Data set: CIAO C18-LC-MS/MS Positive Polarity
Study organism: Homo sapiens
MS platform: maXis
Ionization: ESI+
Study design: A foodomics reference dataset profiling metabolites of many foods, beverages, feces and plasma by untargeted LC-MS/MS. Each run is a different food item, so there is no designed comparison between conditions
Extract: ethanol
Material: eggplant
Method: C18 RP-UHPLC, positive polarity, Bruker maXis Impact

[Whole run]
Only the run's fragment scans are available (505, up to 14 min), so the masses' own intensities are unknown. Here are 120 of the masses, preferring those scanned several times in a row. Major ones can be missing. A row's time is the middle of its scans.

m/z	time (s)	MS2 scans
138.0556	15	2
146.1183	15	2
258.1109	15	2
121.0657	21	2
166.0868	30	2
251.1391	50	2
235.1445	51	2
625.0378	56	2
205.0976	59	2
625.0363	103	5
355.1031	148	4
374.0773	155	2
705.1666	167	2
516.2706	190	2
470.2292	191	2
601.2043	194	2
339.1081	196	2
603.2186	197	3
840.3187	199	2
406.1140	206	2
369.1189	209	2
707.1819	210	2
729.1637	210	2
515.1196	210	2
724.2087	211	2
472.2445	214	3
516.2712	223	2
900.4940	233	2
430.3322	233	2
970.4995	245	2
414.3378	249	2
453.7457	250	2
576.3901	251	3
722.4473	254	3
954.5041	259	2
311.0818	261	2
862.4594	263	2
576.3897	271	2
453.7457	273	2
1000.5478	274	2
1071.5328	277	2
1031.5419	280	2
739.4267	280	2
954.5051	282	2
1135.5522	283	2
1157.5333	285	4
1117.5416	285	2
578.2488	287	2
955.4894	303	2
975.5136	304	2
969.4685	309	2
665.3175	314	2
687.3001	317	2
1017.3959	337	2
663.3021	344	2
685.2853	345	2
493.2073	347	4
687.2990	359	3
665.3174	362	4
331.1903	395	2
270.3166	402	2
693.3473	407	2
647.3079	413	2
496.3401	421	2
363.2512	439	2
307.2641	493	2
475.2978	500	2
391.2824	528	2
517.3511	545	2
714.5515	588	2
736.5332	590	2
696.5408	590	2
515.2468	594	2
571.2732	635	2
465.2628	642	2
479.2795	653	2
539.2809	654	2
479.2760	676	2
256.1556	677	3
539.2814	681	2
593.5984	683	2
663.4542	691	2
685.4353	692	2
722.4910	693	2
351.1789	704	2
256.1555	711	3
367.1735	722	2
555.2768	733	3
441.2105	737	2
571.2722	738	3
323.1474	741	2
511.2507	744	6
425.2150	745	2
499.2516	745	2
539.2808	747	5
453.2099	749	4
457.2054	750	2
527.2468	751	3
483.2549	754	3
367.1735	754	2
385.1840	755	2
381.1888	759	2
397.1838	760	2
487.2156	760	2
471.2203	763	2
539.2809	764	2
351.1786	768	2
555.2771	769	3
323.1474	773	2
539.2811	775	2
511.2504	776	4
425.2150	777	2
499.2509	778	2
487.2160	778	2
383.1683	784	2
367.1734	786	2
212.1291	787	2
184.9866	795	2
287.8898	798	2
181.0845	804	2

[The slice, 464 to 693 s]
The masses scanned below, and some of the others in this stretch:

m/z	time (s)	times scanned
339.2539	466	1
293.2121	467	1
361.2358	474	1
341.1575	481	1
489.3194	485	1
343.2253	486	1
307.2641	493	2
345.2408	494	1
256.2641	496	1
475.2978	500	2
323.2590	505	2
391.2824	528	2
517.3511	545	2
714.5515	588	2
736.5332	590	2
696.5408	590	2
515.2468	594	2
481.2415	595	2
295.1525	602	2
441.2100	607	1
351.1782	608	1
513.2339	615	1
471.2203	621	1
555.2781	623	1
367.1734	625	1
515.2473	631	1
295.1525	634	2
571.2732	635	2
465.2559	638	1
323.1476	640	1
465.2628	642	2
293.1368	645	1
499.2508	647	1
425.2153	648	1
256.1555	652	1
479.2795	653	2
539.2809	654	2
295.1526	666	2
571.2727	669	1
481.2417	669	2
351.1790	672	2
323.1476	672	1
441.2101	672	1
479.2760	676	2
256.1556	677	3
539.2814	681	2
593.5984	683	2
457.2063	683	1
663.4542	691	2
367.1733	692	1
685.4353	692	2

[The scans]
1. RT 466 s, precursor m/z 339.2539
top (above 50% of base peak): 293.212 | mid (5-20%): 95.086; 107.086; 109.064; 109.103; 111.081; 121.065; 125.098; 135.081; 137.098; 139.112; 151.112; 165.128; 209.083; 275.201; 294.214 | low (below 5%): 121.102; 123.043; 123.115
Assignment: Tentatively the lipid FA 18:3;O2 ethyl ester (C20H34O4, [M+H]+).
Assigned peaks: m/z 95.086 C7H11+ | m/z 107.086 C8H11+ | m/z 109.064 C7H9O+ | m/z 109.103 C8H13+ | m/z 111.081 C7H11O+ | m/z 121.065 C8H9O+ | m/z 121.102 C9H13+ | m/z 125.098 C8H13O+ | m/z 135.081 C9H11O+ | m/z 137.098 C9H13O+ | m/z 139.112 C9H15O+ | m/z 151.112 C10H15O+ | m/z 165.128 C11H17O+ | m/z 275.201 C18H27O2+ | m/z 293.212 C18H29O3+ (C2H6O lost)

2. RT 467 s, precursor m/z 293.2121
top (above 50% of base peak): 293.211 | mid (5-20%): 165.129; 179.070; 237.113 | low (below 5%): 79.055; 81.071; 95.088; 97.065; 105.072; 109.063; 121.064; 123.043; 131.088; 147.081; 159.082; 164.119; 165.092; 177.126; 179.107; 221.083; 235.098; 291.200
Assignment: Ion formula probably C18H29O3+.
Assigned peaks: m/z 79.055 C6H7+ | m/z 81.071 C6H9+ | m/z 97.065 C6H9O+ | m/z 105.072 C8H9+ | m/z 121.064 C8H9O+ | m/z 147.081 C10H11O+ | m/z 159.082 C11H11O+ | m/z 165.092 C10H13O2+ | m/z 165.129 C11H17O+ | m/z 179.070 C10H11O3+ | m/z 179.107 C11H15O2+ | m/z 293.211 C18H29O3+ (precursor)

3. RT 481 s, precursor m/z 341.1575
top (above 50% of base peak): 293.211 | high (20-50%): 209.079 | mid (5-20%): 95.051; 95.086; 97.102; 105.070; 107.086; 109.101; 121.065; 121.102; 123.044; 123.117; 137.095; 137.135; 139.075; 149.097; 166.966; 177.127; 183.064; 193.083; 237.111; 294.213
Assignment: Ion formula probably C15H26NaO7+. The call may need more than this one scan.
Assigned peaks: m/z 95.051 C6H7O+ | m/z 95.086 C7H11+ | m/z 97.102 C7H13+ | m/z 105.070 C8H9+ | m/z 107.086 C8H11+ | m/z 121.065 C8H9O+ | m/z 121.102 C9H13+ | m/z 137.095 C7H14NaO+ | m/z 137.135 C10H17+ | m/z 149.097 C10H13O+ | m/z 183.064 C7H12NaO4+ | m/z 193.083 C9H14NaO3+ | m/z 209.079 C9H14NaO4+

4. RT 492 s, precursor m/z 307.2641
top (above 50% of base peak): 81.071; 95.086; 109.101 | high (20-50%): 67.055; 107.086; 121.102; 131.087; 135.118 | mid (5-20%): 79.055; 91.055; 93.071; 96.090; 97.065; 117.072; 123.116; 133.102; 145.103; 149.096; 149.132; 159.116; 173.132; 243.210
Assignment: Ion C20H35O2+, likely [M+H]+ of C20H34O2; structure open. Class: Fatty Acyls.
Assigned peaks: m/z 67.055 C5H7+ | m/z 79.055 C6H7+ | m/z 81.071 C6H9+ | m/z 91.055 C7H7+ | m/z 93.071 C7H9+ | m/z 95.086 C7H11+ | m/z 97.065 C6H9O+ | m/z 107.086 C8H11+ | m/z 109.101 C8H13+ | m/z 117.072 C9H9+ | m/z 121.102 C9H13+ | m/z 123.116 C9H15+ | m/z 131.087 C10H11+ | m/z 133.102 C10H13+ | m/z 135.118 C10H15+ | m/z 145.103 C11H13+ | m/z 149.096 C10H13O+ | m/z 149.132 C11H17+ | m/z 159.116 C12H15+ | m/z 243.210 C18H27+

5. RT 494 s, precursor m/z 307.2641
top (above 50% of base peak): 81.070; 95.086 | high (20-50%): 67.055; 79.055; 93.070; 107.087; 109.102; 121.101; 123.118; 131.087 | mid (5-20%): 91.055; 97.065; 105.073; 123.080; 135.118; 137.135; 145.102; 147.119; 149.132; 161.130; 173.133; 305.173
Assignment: Ion C20H35O2+, likely [M+H]+ of C20H34O2; structure open. Class: Fatty Acyls.
Assigned peaks: m/z 67.055 C5H7+ | m/z 79.055 C6H7+ | m/z 81.070 C6H9+ | m/z 91.055 C7H7+ | m/z 93.070 C7H9+ | m/z 95.086 C7H11+ | m/z 97.065 C6H9O+ | m/z 107.087 C8H11+ | m/z 109.102 C8H13+ | m/z 121.101 C9H13+ | m/z 123.080 C8H11O+ | m/z 123.118 C9H15+ | m/z 131.087 C10H11+ | m/z 135.118 C10H15+ | m/z 145.102 C11H13+ | m/z 149.132 C11H17+

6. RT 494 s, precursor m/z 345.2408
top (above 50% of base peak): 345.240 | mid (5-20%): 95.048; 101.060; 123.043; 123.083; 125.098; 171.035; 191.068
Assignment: Ion C20H34NaO3+, likely [M+Na]+ of C20H34O3; structure open. Another ion of the same compound would help confirm this.
Assigned peaks: m/z 95.048 C4H8NaO+ | m/z 101.060 C5H9O2+ | m/z 125.098 C8H13O+ | m/z 191.068 C9H12NaO3+ | m/z 345.240 C20H34NaO3+ (precursor)

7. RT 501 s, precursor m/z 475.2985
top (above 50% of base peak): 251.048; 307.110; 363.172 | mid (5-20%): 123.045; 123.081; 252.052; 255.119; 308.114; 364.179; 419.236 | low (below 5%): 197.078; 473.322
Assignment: Ion C28H44O4P+, likely [M+H]+ of C28H43O4P; structure open. Class: Organic phosphoric acids and derivatives.
Assigned peaks: m/z 123.081 C8H11O+ | m/z 251.048 C12H12O4P+ | m/z 255.119 C20H15+ | m/z 307.110 C16H20O4P+ | m/z 363.172 C20H28O4P+ | m/z 419.236 C24H36O4P+ (C4H8 lost)

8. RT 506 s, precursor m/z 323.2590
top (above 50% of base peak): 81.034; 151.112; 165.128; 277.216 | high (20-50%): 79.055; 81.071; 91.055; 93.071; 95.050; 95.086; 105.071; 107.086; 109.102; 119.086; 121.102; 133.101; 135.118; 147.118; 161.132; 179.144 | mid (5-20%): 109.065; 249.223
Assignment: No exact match. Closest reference: FA 18:3;O ([M+H]+ 295.2268), shifted by +28.0313 (+C2H4). 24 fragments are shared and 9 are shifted. So [M+H]+ of C20H34O3. Most simply C2H4 more (chain two carbons longer, or two methyls), position undetermined. The scaffold is a hypothesis.
Assigned peaks: m/z 79.055 C6H7+ | m/z 81.034 C5H5O+ | m/z 81.071 C6H9+ | m/z 91.055 C7H7+ | m/z 93.071 C7H9+ | m/z 95.050 C6H7O+ | m/z 95.086 C7H11+ | m/z 105.071 C8H9+ | m/z 107.086 C8H11+ | m/z 109.065 C7H9O+ | m/z 109.102 C8H13+ | m/z 119.086 C9H11+ | m/z 121.102 C9H13+ | m/z 133.101 C10H13+ | m/z 135.118 C10H15+ | m/z 147.118 C11H15+ | m/z 151.112 C10H15O+ | m/z 161.132 C12H17+ | m/z 165.128 C11H17O+ | m/z 179.144 C12H19O+ | m/z 249.223 C17H29O+ (C3H6O2 lost) | m/z 277.216 C18H29O2+ (C2H6O lost)

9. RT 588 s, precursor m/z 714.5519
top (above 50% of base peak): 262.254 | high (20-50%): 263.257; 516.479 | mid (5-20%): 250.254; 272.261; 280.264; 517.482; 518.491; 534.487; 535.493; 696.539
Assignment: Tentatively the lipid HexCer 34:2;O3 (C40H75NO9, [M+H]+).
Assigned peaks: m/z 250.254 C17H32N+ | m/z 262.254 C18H32N+ | m/z 272.261 C16H34NO2+ | m/z 280.264 C18H34NO+ | m/z 516.479 C34H62NO2+ | m/z 518.491 C34H64NO2+ | m/z 534.487 C34H64NO3+ | m/z 696.539 C40H74NO8+ (H2O lost)

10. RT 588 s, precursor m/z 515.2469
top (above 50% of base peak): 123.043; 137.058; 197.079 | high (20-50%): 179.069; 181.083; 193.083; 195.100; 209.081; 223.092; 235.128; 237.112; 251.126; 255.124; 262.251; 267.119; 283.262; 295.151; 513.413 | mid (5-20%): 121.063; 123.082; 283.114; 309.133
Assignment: Ion formula probably C21H35N6O9+. The call may need more than this one scan.
Assigned peaks: m/z 121.063 C3H9N2O3+ | m/z 123.082 C8H11O+ | m/z 283.262 C14H31N6+

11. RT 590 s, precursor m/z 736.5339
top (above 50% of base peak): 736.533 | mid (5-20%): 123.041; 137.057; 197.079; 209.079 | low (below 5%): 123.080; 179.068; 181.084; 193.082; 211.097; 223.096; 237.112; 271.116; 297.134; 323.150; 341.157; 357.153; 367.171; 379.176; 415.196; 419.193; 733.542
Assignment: Appears at about the same time as scan 9, and the two masses fit one molecule, C40H75NO9, as [M+H]+ there and [M+Na]+ here. Tentatively the lipid HexCer 34:2;O3 (C40H75NO9, [M+Na]+). Another ion of the same compound would help confirm this.
Assigned peaks: m/z 137.057 C6H10NaO2+ | m/z 179.068 C8H12NaO3+ | m/z 181.084 C8H14NaO3+ | m/z 197.079 C8H14NaO4+ | m/z 209.079 C9H14NaO4+ | m/z 271.116 C11H20NaO6+ | m/z 736.533 C40H75NNaO9+ (precursor)

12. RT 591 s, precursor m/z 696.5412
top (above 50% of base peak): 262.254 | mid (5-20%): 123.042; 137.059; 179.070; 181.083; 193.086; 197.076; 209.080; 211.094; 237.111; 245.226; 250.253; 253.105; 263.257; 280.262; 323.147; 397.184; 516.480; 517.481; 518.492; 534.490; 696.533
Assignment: Comes out with scan 9, and the two masses fit one molecule, C40H75NO9, as [M+H]+ there and [M+H-H2O]+ here. Lipid HexCer 34:2;O3 (C40H75NO9, [M+H-H2O]+); chains and positions are not fixed.
Assigned peaks: m/z 179.070 C10H11O3+ | m/z 193.086 C11H13O3+ | m/z 209.080 C11H13O4+ | m/z 245.226 C18H29+ | m/z 250.253 C17H32N+ | m/z 253.105 C20H13+ | m/z 262.254 C18H32N+ | m/z 516.480 C34H62NO2+ | m/z 518.492 C34H64NO2+ | m/z 534.490 C34H64NO3+

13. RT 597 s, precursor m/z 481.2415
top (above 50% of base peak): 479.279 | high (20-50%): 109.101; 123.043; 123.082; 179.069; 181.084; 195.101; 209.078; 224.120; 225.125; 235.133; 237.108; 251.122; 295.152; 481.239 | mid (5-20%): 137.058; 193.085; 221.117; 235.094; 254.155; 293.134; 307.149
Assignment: Formula: undetermined. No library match.

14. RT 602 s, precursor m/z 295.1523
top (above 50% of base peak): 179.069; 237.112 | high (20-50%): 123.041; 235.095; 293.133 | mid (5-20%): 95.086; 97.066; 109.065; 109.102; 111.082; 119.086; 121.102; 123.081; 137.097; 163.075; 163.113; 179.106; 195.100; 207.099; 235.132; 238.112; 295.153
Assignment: Ion formula probably C14H24NaO5+. This scan alone may not settle the call.
Possible structures for C14H24O5 [M+Na]+ (probability): 10% 1,2-bis[(4S)-2,2-dimethyl-1,3-dioxolan-4-yl]but-3-en-2-ol, C=CC(O)(CC1COC(C)(C)O1)C1COC(C)(C)O1 | 90% not listed
Assigned peaks: m/z 95.086 C7H11+ | m/z 97.066 C6H9O+ | m/z 109.065 C7H9O+ | m/z 109.102 C8H13+ | m/z 111.082 C7H11O+ | m/z 119.086 C9H11+ | m/z 121.102 C9H13+ | m/z 123.081 C8H11O+ | m/z 137.097 C9H13O+ | m/z 163.075 C8H12NaO2+ | m/z 163.113 C11H15O+ | m/z 179.069 C8H12NaO3+ | m/z 195.100 C9H16NaO3+ | m/z 207.099 C10H16NaO3+ (C4H8O2 lost) | m/z 235.095 C11H16NaO4+ (C3H8O lost) | m/z 235.132 C12H20NaO3+ (C2H4O2 lost) | m/z 295.153 C14H24NaO5+ (precursor)

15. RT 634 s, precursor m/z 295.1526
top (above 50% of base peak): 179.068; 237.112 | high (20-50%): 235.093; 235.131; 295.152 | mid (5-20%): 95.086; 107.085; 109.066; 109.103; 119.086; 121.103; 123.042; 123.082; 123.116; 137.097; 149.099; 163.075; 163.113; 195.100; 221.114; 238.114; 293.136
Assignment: Ion formula probably C14H24NaO5+. This scan alone may not settle the call.
Possible structures for C14H24O5 [M+Na]+ (probability): 10% 1,2-bis[(4S)-2,2-dimethyl-1,3-dioxolan-4-yl]but-3-en-2-ol, C=CC(O)(CC1COC(C)(C)O1)C1COC(C)(C)O1 | 90% not listed
Assigned peaks: m/z 95.086 C7H11+ | m/z 109.066 C7H9O+ | m/z 109.103 C8H13+ | m/z 119.086 C9H11+ | m/z 121.103 C9H13+ | m/z 123.082 C8H11O+ | m/z 137.097 C9H13O+ | m/z 163.075 C8H12NaO2+ | m/z 163.113 C11H15O+ | m/z 179.068 C8H12NaO3+ | m/z 195.100 C9H16NaO3+ | m/z 235.093 C11H16NaO4+ (C3H8O lost) | m/z 235.131 C12H20NaO3+ (C2H4O2 lost) | m/z 295.152 C14H24NaO5+ (precursor)

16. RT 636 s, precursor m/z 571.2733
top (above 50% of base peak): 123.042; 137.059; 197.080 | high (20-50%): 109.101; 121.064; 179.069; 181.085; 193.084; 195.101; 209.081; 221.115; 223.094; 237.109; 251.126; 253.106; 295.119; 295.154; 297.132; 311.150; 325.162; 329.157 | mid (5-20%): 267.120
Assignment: Formula candidates: C26H44NaO12+, score 0.14. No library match.

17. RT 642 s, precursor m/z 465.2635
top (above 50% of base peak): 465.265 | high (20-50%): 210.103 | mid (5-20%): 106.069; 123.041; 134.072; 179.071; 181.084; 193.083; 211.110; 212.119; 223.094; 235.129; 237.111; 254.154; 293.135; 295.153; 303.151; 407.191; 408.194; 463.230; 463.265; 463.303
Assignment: Formula: undetermined. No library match.

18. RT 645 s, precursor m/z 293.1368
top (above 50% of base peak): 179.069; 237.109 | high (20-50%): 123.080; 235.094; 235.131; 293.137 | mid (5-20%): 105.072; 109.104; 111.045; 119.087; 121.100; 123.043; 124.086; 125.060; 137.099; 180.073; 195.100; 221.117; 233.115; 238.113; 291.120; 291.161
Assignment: Ion formula probably C14H22NaO5+. Another ion of the same compound would help confirm this.
Assigned peaks: m/z 105.072 C8H9+ | m/z 111.045 C6H7O2+ | m/z 119.087 C9H11+ | m/z 123.080 C8H11O+ | m/z 125.060 C7H9O2+ | m/z 179.069 C8H12NaO3+ | m/z 195.100 C9H16NaO3+ (C5H6O2 lost) | m/z 233.115 C12H18NaO3+ (C2H4O2 lost) | m/z 235.094 C11H16NaO4+ (C3H6O lost) | m/z 235.131 C12H20NaO3+ (C2H2O2 lost) | m/z 293.137 C14H22NaO5+ (precursor)

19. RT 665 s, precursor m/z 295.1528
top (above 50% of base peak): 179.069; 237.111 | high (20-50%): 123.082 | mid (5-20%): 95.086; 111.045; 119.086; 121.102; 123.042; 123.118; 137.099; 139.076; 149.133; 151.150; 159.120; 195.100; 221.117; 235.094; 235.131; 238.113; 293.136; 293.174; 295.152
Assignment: Ion formula probably C14H24NaO5+. This scan alone may not settle the call.
Possible structures for C14H24O5 [M+Na]+ (probability): 10% 1,2-bis[(4S)-2,2-dimethyl-1,3-dioxolan-4-yl]but-3-en-2-ol, C=CC(O)(CC1COC(C)(C)O1)C1COC(C)(C)O1 | 90% not listed
Assigned peaks: m/z 95.086 C7H11+ | m/z 111.045 C6H7O2+ | m/z 119.086 C9H11+ | m/z 121.102 C9H13+ | m/z 123.082 C8H11O+ | m/z 123.118 C9H15+ | m/z 139.076 C8H11O2+ | m/z 151.150 C11H19+ | m/z 179.069 C8H12NaO3+ | m/z 195.100 C9H16NaO3+ | m/z 235.094 C11H16NaO4+ (C3H8O lost) | m/z 235.131 C12H20NaO3+ (C2H4O2 lost) | m/z 295.152 C14H24NaO5+ (precursor)

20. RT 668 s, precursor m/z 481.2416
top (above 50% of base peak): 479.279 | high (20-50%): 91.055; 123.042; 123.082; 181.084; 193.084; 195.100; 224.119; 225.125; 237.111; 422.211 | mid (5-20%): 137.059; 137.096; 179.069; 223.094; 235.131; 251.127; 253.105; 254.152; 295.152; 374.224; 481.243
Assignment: By mass alone: 91.055 C7H7+. Often a marker: 91.055 (benzyl or tropylium); isomers are possible. Formula: undetermined. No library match.

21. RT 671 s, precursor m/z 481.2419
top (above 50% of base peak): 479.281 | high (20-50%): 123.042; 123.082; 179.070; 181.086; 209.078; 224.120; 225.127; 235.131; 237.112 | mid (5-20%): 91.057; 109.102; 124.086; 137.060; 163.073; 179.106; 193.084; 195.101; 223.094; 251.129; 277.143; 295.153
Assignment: By mass alone: 109.102 C8H13+. Formula: undetermined. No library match.

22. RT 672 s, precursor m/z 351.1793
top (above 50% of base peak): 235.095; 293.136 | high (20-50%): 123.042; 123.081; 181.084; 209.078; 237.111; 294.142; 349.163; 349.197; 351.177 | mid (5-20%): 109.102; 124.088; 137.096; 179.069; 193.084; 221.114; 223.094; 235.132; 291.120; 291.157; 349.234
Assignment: Ion C17H28NaO6+, likely [M+Na]+ of C17H28O6; structure open.
Assigned peaks: m/z 109.102 C8H13+ | m/z 123.081 C8H11O+ | m/z 179.069 C8H12NaO3+ | m/z 181.084 C8H14NaO3+ | m/z 193.084 C9H14NaO3+ | m/z 209.078 C9H14NaO4+ | m/z 221.114 C11H18NaO3+ | m/z 223.094 C10H16NaO4+ | m/z 235.095 C11H16NaO4+ | m/z 291.120 C14H20NaO5+ (C3H8O lost) | m/z 291.157 C15H24NaO4+ (C2H4O2 lost) | m/z 293.136 C14H22NaO5+ (C3H6O lost) | m/z 351.177 C17H28NaO6+ (precursor)

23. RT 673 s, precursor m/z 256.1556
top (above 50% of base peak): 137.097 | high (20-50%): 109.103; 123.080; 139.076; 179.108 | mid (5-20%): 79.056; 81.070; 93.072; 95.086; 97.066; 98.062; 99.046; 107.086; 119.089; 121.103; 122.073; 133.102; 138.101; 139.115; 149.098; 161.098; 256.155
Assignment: Composition C13H22NO4+; not identified further.
Assigned peaks: m/z 79.056 C6H7+ | m/z 81.070 C6H9+ | m/z 93.072 C7H9+ | m/z 95.086 C7H11+ | m/z 97.066 C6H9O+ | m/z 99.046 C5H7O2+ | m/z 107.086 C8H11+ | m/z 109.103 C8H13+ | m/z 121.103 C9H13+ | m/z 123.080 C8H11O+ | m/z 133.102 C10H13+ | m/z 137.097 C9H13O+ | m/z 139.076 C8H11O2+ | m/z 149.098 C10H13O+ | m/z 161.098 C11H13O+ | m/z 179.108 C11H15O2+ (C2H7NO2 lost) | m/z 256.155 C13H22NO4+ (precursor)

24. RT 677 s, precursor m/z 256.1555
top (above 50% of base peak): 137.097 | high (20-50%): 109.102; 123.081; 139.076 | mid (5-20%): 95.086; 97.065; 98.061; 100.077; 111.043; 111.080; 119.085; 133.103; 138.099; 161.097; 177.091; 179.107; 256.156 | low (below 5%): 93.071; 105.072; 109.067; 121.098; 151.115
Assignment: Composition C13H22NO4+; not identified further.
Assigned peaks: m/z 93.071 C7H9+ | m/z 95.086 C7H11+ | m/z 97.065 C6H9O+ | m/z 98.061 C5H8NO+ | m/z 100.077 C5H10NO+ | m/z 105.072 C8H9+ | m/z 109.067 C7H9O+ | m/z 109.102 C8H13+ | m/z 111.080 C7H11O+ | m/z 119.085 C9H11+ | m/z 123.081 C8H11O+ | m/z 133.103 C10H13+ | m/z 137.097 C9H13O+ | m/z 139.076 C8H11O2+ | m/z 161.097 C11H13O+ | m/z 177.091 C11H13O2+ | m/z 179.107 C11H15O2+ (C2H7NO2 lost) | m/z 256.156 C13H22NO4+ (precursor)

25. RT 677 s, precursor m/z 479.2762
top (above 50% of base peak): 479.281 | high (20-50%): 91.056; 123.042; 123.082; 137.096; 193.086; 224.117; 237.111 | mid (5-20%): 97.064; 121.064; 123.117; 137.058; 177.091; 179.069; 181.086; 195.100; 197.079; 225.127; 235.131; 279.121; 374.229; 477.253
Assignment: Formula: undetermined. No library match.

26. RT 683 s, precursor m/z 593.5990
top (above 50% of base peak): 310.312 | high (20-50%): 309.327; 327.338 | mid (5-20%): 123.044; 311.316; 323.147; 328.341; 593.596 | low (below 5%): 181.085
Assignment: Likely CCCCCCCCCCCCCCCCCC(=O)NCCNC(=O)CCCCCCCCCCCCCCCCC or a close isomer (C38H76N2O2, [M+H]+). Class: Fatty Acyls.
Assigned peaks: m/z 309.327 C20H41N2+ | m/z 310.312 C20H40NO+ | m/z 327.338 C20H43N2O+ | m/z 593.596 C38H77N2O2+ (precursor)

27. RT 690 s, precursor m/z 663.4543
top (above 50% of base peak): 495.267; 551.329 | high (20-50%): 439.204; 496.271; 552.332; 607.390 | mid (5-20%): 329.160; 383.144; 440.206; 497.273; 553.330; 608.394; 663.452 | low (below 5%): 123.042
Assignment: Level 2: Tris(2,4-di-tert-butylphenyl)phosphate | C42H63O4P | [M+H]+ | CC(C)(C)c1ccc(OP(=O)(Oc2ccc(C(C)(C)C)cc2C(C)(C)C)Oc2ccc(C(C)(C)C)cc2C(C)(C)C)c(C(C)(C)C)c1. Compound class: Organic phosphoric acids and derivatives.
Assigned peaks: m/z 383.144 C22H24O4P+ | m/z 439.204 C26H32O4P+ | m/z 495.267 C30H40O4P+ | m/z 551.329 C34H48O4P+ | m/z 607.390 C38H56O4P+ (C4H8 lost) | m/z 663.452 C42H64O4P+ (precursor)

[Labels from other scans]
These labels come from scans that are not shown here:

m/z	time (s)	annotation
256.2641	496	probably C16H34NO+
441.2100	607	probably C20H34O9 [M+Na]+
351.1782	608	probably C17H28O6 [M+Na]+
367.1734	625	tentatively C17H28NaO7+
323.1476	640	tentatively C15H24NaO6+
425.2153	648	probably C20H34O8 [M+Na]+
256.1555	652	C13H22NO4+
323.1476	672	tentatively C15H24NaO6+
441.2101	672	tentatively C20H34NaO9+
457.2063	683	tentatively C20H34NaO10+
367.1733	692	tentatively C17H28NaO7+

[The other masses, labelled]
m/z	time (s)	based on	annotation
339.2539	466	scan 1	tentatively FA 18:3;O2 ethyl ester, C20H34O4 [M+H]+
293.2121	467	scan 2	tentatively C18H29O3+
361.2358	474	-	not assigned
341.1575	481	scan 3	tentatively C15H26NaO7+
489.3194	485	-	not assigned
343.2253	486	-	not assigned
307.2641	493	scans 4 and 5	probably C20H34O2 [M+H]+
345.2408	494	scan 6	probably C20H34O3 [M+Na]+
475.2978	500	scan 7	probably C28H43O4P [M+H]+
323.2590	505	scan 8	probably C20H34O3 [M+H]+
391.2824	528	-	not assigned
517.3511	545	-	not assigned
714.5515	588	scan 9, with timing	probably [M+H]+ of the molecule that gives 696.5408 (HexCer 34:2;O3)
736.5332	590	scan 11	tentatively HexCer 34:2;O3, C40H75NO9 [M+Na]+
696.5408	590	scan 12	HexCer 34:2;O3, C40H75NO9 [M+H-H2O]+
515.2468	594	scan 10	tentatively C21H35N6O9+
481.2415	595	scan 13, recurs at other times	not assigned (perhaps background, or a peak's tail)
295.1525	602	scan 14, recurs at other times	tentatively C14H24NaO5+ (perhaps background, or a peak's tail)
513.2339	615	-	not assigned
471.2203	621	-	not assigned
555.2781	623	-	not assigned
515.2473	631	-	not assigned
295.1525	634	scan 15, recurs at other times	tentatively C14H24NaO5+ (perhaps background, or a peak's tail)
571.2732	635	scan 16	not assigned
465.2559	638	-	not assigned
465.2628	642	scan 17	not assigned
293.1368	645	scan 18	tentatively C14H22NaO5+
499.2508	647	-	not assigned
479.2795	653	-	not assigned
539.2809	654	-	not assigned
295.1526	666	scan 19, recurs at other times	tentatively C14H24NaO5+ (perhaps background, or a peak's tail)
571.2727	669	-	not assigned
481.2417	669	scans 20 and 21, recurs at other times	not assigned (perhaps background, or a peak's tail)
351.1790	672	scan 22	probably C17H28O6 [M+Na]+
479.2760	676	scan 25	not assigned
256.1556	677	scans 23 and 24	C13H22NO4+
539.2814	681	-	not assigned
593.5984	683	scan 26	likely CCCCCCCCCCCCCCCCCC(=O)NCCNC(=O)CCCCCCCCCCCCCCCCC or an isomer, C38H76N2O2 [M+H]+, usually a lab contaminant
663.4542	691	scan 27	putatively Tris(2,4-di-tert-butylphenyl)phosphate, C42H63O4P [M+H]+, usually a lab contaminant
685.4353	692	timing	probably [M+Na]+ of the molecule that gives 663.4542 (putatively Tris(2,4-di-tert-butylphenyl)phosphate), usually a lab contaminant

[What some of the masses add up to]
- At 590 s, 2 masses probably come from one molecule, HexCer 34:2;O3 (C40H75NO9): 696.5408 [M+H-H2O]+ and 714.5515 [M+H]+.
- At 691 s, 2 masses probably come from one molecule, putatively Tris(2,4-di-tert-butylphenyl)phosphate (C42H63O4P), usually a lab contaminant: 663.4542 [M+H]+ and 685.4353 [M+Na]+.